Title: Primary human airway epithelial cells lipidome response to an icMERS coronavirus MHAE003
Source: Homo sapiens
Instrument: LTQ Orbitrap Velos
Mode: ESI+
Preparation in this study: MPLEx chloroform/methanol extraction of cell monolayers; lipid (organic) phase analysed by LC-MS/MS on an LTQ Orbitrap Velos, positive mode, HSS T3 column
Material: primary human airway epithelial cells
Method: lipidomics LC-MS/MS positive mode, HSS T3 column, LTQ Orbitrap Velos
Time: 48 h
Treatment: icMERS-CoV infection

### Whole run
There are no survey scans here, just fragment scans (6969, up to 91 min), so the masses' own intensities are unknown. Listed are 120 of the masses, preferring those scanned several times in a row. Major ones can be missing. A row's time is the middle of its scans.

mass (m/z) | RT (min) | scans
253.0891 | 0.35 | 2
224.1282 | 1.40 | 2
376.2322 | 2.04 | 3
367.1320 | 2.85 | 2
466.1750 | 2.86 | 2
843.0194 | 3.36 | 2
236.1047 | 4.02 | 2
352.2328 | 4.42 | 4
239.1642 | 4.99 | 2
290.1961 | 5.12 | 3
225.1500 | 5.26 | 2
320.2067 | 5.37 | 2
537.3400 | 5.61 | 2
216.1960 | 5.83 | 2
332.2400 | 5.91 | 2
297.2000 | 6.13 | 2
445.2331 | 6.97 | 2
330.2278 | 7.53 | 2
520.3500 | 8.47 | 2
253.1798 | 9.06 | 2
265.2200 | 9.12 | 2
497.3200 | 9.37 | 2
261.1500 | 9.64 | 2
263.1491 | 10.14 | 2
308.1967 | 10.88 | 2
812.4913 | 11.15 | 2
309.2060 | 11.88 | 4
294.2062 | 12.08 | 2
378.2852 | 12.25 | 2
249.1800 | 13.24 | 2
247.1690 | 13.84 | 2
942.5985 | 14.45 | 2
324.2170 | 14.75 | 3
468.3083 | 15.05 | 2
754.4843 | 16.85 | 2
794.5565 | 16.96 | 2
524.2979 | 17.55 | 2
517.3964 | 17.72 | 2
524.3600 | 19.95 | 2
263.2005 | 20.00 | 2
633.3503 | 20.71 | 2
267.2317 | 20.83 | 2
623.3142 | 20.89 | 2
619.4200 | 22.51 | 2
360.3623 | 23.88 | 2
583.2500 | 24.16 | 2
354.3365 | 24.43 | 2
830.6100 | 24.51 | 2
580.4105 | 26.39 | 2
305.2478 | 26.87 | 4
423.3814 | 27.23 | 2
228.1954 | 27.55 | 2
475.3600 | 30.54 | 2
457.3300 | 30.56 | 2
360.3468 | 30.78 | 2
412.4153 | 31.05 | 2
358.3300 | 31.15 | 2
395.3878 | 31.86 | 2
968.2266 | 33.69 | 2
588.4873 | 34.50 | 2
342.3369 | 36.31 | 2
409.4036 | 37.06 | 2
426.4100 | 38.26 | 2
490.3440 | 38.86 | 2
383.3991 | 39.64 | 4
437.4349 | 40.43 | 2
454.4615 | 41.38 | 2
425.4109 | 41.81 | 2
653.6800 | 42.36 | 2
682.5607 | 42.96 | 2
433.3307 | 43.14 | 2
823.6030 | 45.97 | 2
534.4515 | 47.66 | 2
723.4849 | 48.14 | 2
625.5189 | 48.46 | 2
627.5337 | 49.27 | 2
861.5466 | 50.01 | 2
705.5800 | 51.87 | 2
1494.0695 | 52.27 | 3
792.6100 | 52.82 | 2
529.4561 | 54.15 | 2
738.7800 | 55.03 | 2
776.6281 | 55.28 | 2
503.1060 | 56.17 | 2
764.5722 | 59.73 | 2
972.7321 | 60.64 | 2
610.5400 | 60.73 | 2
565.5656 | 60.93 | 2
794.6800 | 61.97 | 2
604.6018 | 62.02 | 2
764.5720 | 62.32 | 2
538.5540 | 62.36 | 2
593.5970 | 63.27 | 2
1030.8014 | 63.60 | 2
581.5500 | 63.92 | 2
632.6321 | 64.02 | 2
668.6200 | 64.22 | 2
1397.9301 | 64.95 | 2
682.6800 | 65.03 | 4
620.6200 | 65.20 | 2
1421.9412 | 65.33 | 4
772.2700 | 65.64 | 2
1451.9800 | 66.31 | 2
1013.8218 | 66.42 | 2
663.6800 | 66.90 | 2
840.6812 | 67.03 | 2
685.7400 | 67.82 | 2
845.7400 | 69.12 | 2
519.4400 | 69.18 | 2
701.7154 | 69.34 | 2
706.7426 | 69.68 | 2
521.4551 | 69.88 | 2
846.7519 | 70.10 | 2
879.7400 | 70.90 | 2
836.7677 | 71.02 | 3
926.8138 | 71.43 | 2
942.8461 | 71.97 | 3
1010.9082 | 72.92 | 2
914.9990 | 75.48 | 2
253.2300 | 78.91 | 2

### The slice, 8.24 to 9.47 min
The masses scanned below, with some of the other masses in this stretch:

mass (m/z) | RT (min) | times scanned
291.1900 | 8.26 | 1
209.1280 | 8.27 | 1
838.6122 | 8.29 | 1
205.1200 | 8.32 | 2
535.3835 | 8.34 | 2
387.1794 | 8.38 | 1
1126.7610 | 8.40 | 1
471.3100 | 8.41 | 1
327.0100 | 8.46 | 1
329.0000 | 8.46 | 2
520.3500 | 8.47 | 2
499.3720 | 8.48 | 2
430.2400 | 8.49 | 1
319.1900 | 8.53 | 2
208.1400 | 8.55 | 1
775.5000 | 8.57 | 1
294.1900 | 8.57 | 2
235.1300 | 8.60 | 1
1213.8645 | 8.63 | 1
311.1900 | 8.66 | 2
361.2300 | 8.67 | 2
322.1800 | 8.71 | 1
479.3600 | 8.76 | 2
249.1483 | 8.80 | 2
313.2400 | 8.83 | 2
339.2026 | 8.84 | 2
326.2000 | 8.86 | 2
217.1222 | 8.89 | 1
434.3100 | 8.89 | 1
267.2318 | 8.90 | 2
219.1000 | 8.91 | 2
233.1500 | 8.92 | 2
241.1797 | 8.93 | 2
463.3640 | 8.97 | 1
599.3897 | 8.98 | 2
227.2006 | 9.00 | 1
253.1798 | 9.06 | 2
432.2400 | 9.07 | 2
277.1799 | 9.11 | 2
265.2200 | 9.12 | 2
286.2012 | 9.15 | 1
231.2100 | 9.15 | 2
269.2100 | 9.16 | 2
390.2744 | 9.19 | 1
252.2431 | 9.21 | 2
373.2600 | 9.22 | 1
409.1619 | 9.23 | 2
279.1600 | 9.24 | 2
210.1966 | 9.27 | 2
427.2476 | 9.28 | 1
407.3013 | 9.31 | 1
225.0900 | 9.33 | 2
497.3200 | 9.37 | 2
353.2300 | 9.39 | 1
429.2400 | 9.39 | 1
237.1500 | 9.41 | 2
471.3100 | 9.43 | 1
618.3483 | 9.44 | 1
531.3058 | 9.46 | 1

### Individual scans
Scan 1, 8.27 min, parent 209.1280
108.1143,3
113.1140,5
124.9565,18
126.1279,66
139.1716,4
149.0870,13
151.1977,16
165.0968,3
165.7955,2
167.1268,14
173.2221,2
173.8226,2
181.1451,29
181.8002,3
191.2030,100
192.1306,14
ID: Ion formula C11H17N2O2+; adduct and structure open. A better scan would help confirm this. Much of the strong signal is not assigned to this ion.

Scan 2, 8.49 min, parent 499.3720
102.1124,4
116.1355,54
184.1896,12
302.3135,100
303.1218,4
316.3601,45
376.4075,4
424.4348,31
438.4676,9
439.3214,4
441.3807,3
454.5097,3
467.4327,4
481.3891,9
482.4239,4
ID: Ion formula C27H51N2O6+; adduct and structure open. A better scan would help confirm this.

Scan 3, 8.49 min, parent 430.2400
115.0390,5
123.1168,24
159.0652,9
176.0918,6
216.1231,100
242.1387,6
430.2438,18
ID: [M+H]+ of C21H35NO8, probably COC(=O)CCC(=O)OCCN1C(C)(C)CC(OC(=O)CCC(=O)OC)CC1(C)C. Class: Carboxylic acids and derivatives.
Possible structures for C21H35NO8 [M+H]+ (probability):
COC(=O)CCC(=O)OCCN1C(C)(C)CC(OC(=O)CCC(=O)OC)CC1(C)C, p=77%
other, p=23%
Assigned peaks:
115.0390: C5H7O3+ from *C(=O)CCC(=O)OC
123.1168: C9H15+
159.0652: C7H11O4+ from *CCOC(=O)CCC(=O)OC
176.0918: C7H14NO4+
216.1231: C10H18NO4+
242.1387: C12H20NO4+
430.2438: C21H36NO8+ (precursor)

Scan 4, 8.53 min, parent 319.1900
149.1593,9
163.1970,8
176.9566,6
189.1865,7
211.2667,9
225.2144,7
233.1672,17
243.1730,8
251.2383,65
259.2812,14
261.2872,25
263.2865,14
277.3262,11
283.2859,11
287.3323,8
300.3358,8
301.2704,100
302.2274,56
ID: Ion formula C19H27O4+; adduct and structure open. A better scan would help confirm this. Much of the strong signal is not assigned to this ion.

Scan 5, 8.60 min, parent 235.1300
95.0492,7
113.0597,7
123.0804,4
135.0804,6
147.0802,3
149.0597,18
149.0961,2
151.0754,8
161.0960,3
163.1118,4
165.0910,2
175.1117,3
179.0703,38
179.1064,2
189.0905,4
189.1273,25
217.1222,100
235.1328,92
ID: Likely formula C14H18O3 ([M+H]+, ion C14H19O3+).
Assigned peaks:
95.0492: C6H7O+
113.0597: C6H9O2+
123.0804: C8H11O+
135.0804: C9H11O+
149.0597: C9H9O2+
151.0754: C9H11O2+
179.0703: C10H11O3+
189.1273: C13H17O+
217.1222: C14H17O2+
235.1328: C14H19O3+ (precursor)

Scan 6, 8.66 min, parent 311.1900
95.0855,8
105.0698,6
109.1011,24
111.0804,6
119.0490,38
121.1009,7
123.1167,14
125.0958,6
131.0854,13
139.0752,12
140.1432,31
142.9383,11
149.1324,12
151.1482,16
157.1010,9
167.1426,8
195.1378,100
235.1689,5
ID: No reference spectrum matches. No confident formula. Small ions: 151.1482 C11H19+, 149.1324 C11H17+, 140.1432 C9H18N+, 131.0854 C10H11+, 123.1167 C9H15+, 121.1009 C9H13+, 109.1011 C8H13+, 105.0698 C8H9+, 95.0855 C7H11+.

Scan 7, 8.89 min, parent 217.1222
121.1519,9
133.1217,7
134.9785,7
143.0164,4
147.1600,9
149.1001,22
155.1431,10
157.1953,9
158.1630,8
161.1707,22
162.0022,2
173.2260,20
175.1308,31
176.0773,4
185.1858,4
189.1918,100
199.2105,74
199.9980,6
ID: Ion formula C14H17O2+; adduct and structure open. A better scan would help confirm this. Much of the strong signal is not assigned to this ion.

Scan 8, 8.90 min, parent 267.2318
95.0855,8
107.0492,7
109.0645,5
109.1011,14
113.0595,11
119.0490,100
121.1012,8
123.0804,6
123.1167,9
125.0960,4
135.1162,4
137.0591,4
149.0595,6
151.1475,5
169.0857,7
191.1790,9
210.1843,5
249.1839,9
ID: Likely formula C17H30O2 ([M+H]+, ion C17H31O2+).

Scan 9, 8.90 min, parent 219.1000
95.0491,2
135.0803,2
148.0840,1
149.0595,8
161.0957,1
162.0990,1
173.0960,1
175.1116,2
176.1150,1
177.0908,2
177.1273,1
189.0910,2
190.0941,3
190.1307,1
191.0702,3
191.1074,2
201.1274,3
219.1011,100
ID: Likely formula C13H14O3 ([M+H]+, ion C13H15O3+).
Assigned peaks:
95.0491: C6H7O+
135.0803: C9H11O+
149.0595: C9H9O2+
161.0957: C11H13O+
173.0960: C12H13O+
175.1116: C12H15O+
177.0908: C11H13O2+
189.0910: C12H13O2+
191.0702: C11H11O3+
191.1074: C12H15O2+
219.1011: C13H15O3+ (precursor)

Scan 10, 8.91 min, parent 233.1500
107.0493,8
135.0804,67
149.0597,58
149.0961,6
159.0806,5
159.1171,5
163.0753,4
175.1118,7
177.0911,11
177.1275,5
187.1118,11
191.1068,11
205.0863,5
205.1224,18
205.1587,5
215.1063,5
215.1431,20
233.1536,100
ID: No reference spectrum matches. No confident formula.

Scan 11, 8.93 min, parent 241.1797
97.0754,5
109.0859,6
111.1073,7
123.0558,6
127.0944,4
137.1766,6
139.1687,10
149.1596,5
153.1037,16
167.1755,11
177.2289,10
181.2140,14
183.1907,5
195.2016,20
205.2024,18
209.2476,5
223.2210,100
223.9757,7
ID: Ion formula C14H25O3+; adduct and structure open. A better scan would help confirm this. Much of the strong signal is not assigned to this ion.

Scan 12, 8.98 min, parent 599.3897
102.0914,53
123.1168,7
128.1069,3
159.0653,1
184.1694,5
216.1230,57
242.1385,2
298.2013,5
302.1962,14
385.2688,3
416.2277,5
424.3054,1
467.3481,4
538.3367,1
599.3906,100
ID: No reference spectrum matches. Formula candidates: C31H55N2O9+, score 0.32. Small ions: 123.1168 C9H15+, 102.0914 C5H12NO+.

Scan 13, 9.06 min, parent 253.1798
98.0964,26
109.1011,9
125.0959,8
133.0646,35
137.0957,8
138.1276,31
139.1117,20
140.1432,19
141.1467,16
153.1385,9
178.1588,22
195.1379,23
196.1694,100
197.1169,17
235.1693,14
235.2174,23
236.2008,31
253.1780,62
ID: Ion formula probably C15H25O3+. This spectrum alone may not be enough to confirm it.

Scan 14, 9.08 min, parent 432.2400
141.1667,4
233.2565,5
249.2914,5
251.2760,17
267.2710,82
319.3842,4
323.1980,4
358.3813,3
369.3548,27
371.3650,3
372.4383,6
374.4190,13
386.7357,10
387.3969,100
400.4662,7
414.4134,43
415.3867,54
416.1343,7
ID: Ion formula probably C24H34NO6+. A better scan would help confirm this. Much of the strong signal is not assigned to this ion.

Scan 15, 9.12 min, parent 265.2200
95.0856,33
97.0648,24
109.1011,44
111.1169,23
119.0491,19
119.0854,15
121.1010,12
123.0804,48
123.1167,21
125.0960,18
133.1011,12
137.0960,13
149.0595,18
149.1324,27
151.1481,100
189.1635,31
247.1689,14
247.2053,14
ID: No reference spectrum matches. No confident formula.

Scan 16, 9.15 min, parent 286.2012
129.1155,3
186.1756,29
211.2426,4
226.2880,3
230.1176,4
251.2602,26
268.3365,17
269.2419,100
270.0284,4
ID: Ion formula probably C15H28NO4+. A better scan would help confirm this. Much of the strong signal is not assigned to this ion.

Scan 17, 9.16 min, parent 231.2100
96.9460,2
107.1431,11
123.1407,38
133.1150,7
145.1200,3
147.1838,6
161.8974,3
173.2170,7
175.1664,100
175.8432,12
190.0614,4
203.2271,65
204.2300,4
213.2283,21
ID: Ion formula probably C17H27+. A better scan would help confirm this. Much of the strong signal is not assigned to this ion.

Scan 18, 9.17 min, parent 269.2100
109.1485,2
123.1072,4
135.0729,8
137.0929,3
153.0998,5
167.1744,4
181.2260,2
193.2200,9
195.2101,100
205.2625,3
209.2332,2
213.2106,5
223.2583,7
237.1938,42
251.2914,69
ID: Ion formula C16H29O3+; adduct and structure open. A better scan would help confirm this. Much of the strong signal is not assigned to this ion.

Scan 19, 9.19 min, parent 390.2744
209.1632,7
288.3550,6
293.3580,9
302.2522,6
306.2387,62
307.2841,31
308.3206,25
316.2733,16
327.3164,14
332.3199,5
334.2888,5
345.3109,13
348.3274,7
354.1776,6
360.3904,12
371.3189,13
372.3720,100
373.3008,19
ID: Ion formula probably C22H36N3O3+. Another ion of the same compound would help confirm this.

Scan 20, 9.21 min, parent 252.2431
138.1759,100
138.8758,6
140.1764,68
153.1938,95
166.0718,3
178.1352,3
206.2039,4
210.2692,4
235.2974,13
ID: Ion formula C15H30N3+; adduct and structure open. A better scan would help confirm this. Much of the strong signal is not assigned to this ion.

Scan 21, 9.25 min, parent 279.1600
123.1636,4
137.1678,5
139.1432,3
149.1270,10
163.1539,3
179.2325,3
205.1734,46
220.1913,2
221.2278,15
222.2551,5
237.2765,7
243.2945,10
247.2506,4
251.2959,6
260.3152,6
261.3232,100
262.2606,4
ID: Ion formula probably C16H23O4+. A better scan would help confirm this. Much of the strong signal is not assigned to this ion.

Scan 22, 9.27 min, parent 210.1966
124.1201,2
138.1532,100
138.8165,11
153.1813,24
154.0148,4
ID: Ion formula probably C12H24N3+. A better scan would help confirm this. Much of the strong signal is not assigned to this ion.

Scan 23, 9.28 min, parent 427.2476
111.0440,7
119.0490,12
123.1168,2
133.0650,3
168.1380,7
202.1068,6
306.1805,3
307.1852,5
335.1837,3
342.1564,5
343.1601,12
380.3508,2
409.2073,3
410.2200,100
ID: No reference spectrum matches. No confident formula. Losses from the precursor: NH3 to 410.2200.

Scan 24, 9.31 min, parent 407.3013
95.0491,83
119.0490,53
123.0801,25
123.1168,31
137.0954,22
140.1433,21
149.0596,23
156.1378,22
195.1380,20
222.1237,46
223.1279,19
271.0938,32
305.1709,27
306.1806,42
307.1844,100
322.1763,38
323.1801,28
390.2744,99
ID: Ion formula probably C22H39N4O3+.
Assigned peaks:
95.0491: C6H7O+
119.0490: C8H7O+
123.0801: C8H11O+
123.1168: C9H15+
137.0954: C9H13O+
140.1433: C9H18N+
149.0596: C9H9O2+
156.1378: C9H18NO+
195.1380: C12H19O2+
222.1237: C11H16N3O2+
306.1806: C16H24N3O3+
390.2744: C22H36N3O3+

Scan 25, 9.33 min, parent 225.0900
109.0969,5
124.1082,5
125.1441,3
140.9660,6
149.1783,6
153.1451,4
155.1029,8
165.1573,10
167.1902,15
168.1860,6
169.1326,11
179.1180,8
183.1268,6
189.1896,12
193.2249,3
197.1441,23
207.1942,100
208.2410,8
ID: Ion formula C15H13O2+; adduct and structure open. A better scan would help confirm this. Much of the strong signal is not assigned to this ion.

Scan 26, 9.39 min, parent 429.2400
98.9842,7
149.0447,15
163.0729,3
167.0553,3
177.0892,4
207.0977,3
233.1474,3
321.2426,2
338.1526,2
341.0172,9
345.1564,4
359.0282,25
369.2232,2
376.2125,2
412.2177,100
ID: Reads as siloxane background ion. A better scan would help confirm this.

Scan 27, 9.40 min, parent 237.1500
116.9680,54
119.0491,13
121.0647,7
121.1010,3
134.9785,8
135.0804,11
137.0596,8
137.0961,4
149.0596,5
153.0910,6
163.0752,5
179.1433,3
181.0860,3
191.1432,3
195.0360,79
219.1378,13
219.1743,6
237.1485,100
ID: Likely formula C14H20O3 ([M+H]+, ion C14H21O3+).

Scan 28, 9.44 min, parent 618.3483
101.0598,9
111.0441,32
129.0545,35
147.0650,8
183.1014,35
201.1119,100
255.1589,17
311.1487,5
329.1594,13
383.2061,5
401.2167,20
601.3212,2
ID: [M+NH4]+ of C30H48O12, probably (AA-BD)3 cyclic, O=C1CCCCC(=O)OCCCCOC(=O)CCCCC(=O)OCCCCOC(=O)CCCCC(=O)OCCCCO1.
Possible structures for C30H48O12 [M+NH4]+ (probability):
(AA-BD)3 cyclic, O=C1CCCCC(=O)OCCCCOC(=O)CCCCC(=O)OCCCCOC(=O)CCCCC(=O)OCCCCO1, p=82%
other, p=18%
Assigned peaks:
101.0598: C5H9O2+
111.0441: C6H7O2+
129.0545: C6H9O3+
147.0650: C6H11O4+
183.1014: C10H15O3+
201.1119: C10H17O4+
255.1589: C14H23O4+
311.1487: C16H23O6+
329.1594: C16H25O7+
383.2061: C20H31O7+
401.2167: C20H33O8+

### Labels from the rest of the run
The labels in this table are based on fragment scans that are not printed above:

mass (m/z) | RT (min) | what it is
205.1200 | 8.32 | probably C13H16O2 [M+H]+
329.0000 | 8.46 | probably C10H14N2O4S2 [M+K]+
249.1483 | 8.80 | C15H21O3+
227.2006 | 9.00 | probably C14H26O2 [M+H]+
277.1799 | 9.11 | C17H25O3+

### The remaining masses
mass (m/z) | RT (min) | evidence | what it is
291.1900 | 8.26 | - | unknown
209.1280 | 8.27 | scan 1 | probably C11H17N2O2+ (the spectrum may be mixed)
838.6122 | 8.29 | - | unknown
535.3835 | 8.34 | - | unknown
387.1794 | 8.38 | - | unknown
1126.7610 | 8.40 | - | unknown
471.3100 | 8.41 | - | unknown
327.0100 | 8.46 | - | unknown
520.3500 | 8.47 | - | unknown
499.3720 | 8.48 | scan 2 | probably C27H51N2O6+
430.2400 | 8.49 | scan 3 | likely COC(=O)CCC(=O)OCCN1C(C)(C)CC(OC(=O)CCC(=O)OC)CC1(C)C, C21H35NO8 [M+H]+, usually a lab contaminant
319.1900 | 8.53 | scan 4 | probably C19H27O4+ (the spectrum may be mixed)
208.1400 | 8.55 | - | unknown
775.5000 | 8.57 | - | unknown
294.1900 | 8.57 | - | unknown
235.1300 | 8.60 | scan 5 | probably C14H18O3 [M+H]+
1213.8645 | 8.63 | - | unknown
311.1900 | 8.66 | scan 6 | unknown
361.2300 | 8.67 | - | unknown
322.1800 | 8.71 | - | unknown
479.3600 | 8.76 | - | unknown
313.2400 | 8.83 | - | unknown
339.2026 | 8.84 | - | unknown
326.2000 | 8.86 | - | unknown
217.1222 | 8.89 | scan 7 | probably C14H17O2+ (the spectrum may be mixed)
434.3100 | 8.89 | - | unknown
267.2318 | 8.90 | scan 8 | probably C17H30O2 [M+H]+
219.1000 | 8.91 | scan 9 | probably C13H14O3 [M+H]+
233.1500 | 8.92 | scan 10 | unknown
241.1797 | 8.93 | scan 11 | probably C14H25O3+ (the spectrum may be mixed)
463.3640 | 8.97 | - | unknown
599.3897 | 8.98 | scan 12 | unknown
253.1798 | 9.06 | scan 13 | tentatively C15H25O3+
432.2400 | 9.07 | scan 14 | tentatively C24H34NO6+ (the spectrum may be mixed)
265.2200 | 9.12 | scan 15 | unknown
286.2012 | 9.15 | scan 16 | tentatively C15H28NO4+ (the spectrum may be mixed)
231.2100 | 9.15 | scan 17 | tentatively C17H27+ (the spectrum may be mixed)
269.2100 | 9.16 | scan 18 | probably C16H29O3+ (the spectrum may be mixed)
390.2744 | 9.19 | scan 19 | tentatively C22H36N3O3+
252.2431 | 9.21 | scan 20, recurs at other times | probably C15H30N3+ (the spectrum may be mixed) (perhaps background, or a peak's tail)
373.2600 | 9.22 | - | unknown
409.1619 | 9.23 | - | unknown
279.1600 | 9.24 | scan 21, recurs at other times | tentatively C16H23O4+ (the spectrum may be mixed) (perhaps background, or a peak's tail)
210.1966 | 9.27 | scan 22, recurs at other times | tentatively C12H24N3+ (the spectrum may be mixed) (perhaps background, or a peak's tail)
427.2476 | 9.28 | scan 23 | unknown
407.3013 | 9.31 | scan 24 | tentatively C22H39N4O3+
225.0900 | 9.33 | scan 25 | probably C15H13O2+ (the spectrum may be mixed)
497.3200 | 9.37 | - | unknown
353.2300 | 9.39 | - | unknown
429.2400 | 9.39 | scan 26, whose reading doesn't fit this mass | unknown
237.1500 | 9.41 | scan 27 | probably C14H20O3 [M+H]+
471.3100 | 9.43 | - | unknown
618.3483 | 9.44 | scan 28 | likely (AA-BD)3 cyclic, C30H48O12 [M+NH4]+, usually a lab contaminant
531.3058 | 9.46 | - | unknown